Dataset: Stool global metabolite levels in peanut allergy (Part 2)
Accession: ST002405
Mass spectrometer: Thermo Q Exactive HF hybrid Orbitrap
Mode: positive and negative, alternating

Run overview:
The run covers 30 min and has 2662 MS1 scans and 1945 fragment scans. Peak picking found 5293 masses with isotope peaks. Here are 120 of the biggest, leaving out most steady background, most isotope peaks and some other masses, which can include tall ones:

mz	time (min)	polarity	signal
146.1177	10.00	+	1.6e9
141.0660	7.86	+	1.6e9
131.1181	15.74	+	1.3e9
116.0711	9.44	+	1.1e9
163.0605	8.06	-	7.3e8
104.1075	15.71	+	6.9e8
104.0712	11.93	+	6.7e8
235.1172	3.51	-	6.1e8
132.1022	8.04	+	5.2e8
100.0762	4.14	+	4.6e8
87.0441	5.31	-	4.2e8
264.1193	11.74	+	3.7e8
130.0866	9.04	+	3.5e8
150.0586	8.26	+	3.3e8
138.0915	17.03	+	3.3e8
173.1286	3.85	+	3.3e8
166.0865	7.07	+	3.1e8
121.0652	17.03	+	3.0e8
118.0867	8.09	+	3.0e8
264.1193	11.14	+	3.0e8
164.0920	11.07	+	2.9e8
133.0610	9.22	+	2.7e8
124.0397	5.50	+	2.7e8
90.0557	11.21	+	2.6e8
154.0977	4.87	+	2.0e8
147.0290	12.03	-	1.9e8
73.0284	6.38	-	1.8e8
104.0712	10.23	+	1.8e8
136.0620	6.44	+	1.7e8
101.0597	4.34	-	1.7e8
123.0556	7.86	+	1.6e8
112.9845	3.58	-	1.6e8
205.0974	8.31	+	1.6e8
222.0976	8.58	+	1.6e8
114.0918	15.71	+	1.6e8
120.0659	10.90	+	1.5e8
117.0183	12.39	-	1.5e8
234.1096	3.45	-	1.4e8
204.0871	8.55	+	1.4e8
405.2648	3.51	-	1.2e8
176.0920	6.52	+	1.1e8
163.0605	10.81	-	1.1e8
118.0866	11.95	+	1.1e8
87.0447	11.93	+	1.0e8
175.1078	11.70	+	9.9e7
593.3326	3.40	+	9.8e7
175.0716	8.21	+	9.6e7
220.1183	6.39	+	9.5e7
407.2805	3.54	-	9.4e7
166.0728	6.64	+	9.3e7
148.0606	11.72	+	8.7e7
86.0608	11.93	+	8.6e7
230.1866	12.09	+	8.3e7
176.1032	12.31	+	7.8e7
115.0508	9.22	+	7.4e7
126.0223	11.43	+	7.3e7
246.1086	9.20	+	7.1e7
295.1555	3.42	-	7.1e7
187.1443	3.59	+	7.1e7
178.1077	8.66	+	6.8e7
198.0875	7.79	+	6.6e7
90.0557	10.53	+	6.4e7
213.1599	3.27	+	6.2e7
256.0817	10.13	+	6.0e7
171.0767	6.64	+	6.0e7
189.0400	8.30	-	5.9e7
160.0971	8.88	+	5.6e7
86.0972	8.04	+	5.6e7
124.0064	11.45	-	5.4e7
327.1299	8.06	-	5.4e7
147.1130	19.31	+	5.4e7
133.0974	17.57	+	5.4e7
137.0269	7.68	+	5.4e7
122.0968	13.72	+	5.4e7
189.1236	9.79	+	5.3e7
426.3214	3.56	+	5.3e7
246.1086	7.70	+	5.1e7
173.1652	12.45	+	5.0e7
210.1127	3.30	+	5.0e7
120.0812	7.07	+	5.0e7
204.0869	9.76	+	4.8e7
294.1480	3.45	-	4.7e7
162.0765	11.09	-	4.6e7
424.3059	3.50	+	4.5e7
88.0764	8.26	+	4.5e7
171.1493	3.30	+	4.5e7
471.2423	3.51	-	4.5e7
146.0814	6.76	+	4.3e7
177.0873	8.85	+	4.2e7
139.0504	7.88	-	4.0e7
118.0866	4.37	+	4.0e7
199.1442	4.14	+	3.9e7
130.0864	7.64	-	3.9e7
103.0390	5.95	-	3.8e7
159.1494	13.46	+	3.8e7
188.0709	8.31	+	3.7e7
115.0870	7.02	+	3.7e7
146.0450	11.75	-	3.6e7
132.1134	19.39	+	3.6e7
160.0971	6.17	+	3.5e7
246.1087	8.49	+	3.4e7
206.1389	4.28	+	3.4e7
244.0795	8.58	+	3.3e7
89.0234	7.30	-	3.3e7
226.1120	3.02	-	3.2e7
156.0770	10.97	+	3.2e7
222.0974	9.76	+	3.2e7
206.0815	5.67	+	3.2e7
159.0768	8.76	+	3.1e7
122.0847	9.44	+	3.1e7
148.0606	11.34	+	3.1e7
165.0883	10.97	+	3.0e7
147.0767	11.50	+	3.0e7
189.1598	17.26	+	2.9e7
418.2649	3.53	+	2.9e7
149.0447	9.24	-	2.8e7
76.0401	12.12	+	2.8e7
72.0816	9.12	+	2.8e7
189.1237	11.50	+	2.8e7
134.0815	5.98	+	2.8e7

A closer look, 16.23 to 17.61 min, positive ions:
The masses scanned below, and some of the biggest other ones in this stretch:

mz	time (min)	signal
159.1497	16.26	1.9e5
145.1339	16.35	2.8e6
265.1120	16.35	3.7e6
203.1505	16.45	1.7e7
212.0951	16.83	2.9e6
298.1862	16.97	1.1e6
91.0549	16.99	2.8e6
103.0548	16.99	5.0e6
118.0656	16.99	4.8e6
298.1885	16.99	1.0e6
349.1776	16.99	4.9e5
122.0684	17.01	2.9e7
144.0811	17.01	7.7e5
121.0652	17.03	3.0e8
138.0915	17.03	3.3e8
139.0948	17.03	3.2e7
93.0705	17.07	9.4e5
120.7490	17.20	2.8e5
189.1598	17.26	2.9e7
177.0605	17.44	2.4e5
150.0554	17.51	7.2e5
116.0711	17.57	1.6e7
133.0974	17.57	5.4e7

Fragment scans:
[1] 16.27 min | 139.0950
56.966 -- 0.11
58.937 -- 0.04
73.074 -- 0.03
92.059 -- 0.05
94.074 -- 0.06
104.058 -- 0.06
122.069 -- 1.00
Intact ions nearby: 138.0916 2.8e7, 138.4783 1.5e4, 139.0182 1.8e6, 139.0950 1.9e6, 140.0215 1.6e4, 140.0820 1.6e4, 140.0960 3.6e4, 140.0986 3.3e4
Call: The ion is C8H12NO+. The selected precursor is its M+1 isotope peak.

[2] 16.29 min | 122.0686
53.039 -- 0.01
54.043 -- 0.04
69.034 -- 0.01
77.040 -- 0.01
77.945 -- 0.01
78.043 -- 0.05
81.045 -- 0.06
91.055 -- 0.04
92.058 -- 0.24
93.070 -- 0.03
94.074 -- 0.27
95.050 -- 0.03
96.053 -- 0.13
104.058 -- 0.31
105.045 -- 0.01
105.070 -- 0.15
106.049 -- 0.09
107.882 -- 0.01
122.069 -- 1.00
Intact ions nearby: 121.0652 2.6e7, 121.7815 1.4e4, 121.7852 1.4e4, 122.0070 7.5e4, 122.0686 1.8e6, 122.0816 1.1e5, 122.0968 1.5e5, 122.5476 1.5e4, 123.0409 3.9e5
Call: Ion formula probably C8H9O+. The selected precursor is its M+1 isotope peak.

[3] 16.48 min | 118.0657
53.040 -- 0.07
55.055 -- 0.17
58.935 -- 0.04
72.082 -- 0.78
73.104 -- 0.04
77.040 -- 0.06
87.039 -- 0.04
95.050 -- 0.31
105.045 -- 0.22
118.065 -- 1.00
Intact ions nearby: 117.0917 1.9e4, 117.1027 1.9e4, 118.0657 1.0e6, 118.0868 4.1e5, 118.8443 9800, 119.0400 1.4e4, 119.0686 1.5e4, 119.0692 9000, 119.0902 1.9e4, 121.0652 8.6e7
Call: Ion formula probably C8H8N+. The call may need more than this one scan. Some main peaks are unassigned, so the spectrum may be mixed.

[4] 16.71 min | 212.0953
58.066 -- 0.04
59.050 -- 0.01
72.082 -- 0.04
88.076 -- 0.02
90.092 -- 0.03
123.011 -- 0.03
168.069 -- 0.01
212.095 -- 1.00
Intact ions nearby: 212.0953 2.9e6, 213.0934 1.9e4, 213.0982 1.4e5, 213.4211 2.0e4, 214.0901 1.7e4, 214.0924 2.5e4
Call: The ion is C7H18NO4S+.
Peak formulas, by exact mass: 212.095 precursor | 168.069 C5H14NO3S+ (loss of C2H4O) | 123.011 C3H7O3S+ (loss of C4H11NO) | 90.092 C4H12NO+ | 88.076 C4H10NO+ | 72.082 C4H10N+ | 59.050 C3H7O+ | 58.066 C3H8N+

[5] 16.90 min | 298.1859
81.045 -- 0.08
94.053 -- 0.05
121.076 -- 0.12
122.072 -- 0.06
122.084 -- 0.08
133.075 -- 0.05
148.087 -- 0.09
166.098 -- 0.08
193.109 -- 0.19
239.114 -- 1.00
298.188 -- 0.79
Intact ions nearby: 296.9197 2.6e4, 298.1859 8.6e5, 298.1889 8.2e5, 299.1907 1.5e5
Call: [M]+ of C13H24N5O3, probably Diphthamide, C[N+](C)(C)C(CCc1nc(CC(N)C(=O)O)c[nH]1)C(N)=O.
Chance of each structure for C13H24N5O3 [M]+: Diphthamide, C[N+](C)(C)C(CCc1nc(CC(N)C(=O)O)c[nH]1)C(N)=O (72%) | something else (28%)
Peak formulas, by exact mass: 298.188 precursor | 239.114 C10H15N4O3+ (*C(CCc1nc(CC(N)C(=O)O)c[nH]1)C(N)=O) | 193.109 C9H13N4O+ | 166.098 C8H12N3O+ | 148.087 C8H10N3+ | 133.075 C8H9N2+ | 121.076 C7H9N2+ | 81.045 C4H5N2+

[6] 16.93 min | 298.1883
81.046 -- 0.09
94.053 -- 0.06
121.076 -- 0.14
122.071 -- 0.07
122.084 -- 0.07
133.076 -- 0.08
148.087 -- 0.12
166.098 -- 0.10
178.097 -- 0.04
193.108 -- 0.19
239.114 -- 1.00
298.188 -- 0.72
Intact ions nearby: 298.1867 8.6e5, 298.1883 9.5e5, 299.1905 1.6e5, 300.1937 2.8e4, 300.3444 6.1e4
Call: [M]+ of C13H24N5O3, probably Diphthamide, C[N+](C)(C)C(CCc1nc(CC(N)C(=O)O)c[nH]1)C(N)=O.
Chance of each structure for C13H24N5O3 [M]+: Diphthamide, C[N+](C)(C)C(CCc1nc(CC(N)C(=O)O)c[nH]1)C(N)=O (72%) | something else (28%)
Peak formulas, by exact mass: 298.188 precursor | 239.114 C10H15N4O3+ (*C(CCc1nc(CC(N)C(=O)O)c[nH]1)C(N)=O) | 193.108 C9H13N4O+ | 166.098 C8H12N3O+ | 148.087 C8H10N3+ | 133.076 C8H9N2+ | 122.071 C6H8N3+ | 121.076 C7H9N2+ | 81.046 C4H5N2+

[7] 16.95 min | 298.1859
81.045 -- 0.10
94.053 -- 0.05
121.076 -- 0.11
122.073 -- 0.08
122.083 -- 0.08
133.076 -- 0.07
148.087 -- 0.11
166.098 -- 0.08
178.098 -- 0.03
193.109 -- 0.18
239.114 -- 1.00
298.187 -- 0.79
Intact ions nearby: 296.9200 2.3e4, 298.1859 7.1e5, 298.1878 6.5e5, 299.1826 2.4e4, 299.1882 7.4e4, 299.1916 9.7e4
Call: [M]+ of C13H24N5O3, probably Diphthamide, C[N+](C)(C)C(CCc1nc(CC(N)C(=O)O)c[nH]1)C(N)=O.
Chance of each structure for C13H24N5O3 [M]+: Diphthamide, C[N+](C)(C)C(CCc1nc(CC(N)C(=O)O)c[nH]1)C(N)=O (72%) | something else (28%)
Peak formulas, by exact mass: 298.187 precursor | 239.114 C10H15N4O3+ (*C(CCc1nc(CC(N)C(=O)O)c[nH]1)C(N)=O) | 193.109 C9H13N4O+ | 166.098 C8H12N3O+ | 148.087 C8H10N3+ | 133.076 C8H9N2+ | 121.076 C7H9N2+ | 81.045 C4H5N2+

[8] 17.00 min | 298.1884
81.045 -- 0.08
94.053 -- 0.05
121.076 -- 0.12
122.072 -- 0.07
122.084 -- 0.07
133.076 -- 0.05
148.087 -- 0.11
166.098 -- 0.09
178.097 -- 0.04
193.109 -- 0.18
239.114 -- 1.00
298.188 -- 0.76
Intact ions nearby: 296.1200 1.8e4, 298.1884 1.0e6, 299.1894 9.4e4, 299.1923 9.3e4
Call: Tentatively Diphthamide, C[N+](C)(C)C(CCc1nc(CC(N)C(=O)O)c[nH]1)C(N)=O (C13H24N5O3, [M]+). A better scan would help confirm this.
Chance of each structure for C13H24N5O3 [M]+: Diphthamide, C[N+](C)(C)C(CCc1nc(CC(N)C(=O)O)c[nH]1)C(N)=O (67%) | something else (33%)
Peak formulas, by exact mass: 298.188 precursor | 239.114 C10H15N4O3+ (loss of C3H9N) | 193.109 C9H13N4O+ | 178.097 C9H12N3O+ | 166.098 C8H12N3O+ | 148.087 C8H10N3+ | 133.076 C8H9N2+ | 122.072 C6H8N3+ | 121.076 C7H9N2+ | 81.045 C4H5N2+

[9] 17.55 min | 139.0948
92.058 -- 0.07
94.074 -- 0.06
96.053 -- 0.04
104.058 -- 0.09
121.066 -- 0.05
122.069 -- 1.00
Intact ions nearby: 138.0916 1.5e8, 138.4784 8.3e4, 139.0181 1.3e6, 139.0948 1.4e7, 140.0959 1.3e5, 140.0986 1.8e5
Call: The ion is C8H12NO+. The selected precursor is its M+1 isotope peak.

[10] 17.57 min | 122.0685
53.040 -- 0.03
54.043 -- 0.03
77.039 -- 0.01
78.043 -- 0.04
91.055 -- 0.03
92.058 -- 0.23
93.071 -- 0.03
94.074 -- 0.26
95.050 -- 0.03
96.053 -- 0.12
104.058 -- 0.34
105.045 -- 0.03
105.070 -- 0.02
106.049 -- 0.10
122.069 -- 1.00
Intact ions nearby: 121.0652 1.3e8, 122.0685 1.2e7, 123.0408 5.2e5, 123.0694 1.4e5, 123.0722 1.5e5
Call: The ion is C8H9O+. The selected precursor is its M+1 isotope peak.

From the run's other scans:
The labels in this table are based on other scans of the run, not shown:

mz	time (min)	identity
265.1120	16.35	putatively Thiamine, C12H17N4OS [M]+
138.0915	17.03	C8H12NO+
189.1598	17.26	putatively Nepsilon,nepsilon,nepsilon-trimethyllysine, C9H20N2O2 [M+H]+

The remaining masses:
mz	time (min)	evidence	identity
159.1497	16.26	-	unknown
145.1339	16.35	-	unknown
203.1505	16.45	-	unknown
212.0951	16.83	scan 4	C7H18NO4S+
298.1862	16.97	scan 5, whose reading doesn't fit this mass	unknown
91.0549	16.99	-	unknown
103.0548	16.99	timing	probably [M+H-H2O]+ of the molecule that gives 138.0915 (C8H8O)
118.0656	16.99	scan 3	tentatively C8H8N+ (the spectrum may be mixed)
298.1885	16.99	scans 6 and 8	likely Diphthamide, C13H24N5O3 [M]+
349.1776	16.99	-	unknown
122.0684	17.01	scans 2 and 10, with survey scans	probably an isotope peak of 121.0652
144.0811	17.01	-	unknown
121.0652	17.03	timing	probably [M+H]+ of the molecule that gives 138.0915 (C8H8O)
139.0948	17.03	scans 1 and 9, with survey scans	probably an isotope peak of 138.0915
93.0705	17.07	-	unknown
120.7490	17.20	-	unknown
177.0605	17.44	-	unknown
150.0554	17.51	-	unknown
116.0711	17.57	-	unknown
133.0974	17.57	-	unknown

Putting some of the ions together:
- At 17.03 min, 3 masses probably come from one molecule, C8H8O: 138.0915 [M+NH4]+, 121.0652 [M+H]+ and 103.0548 [M+H-H2O]+.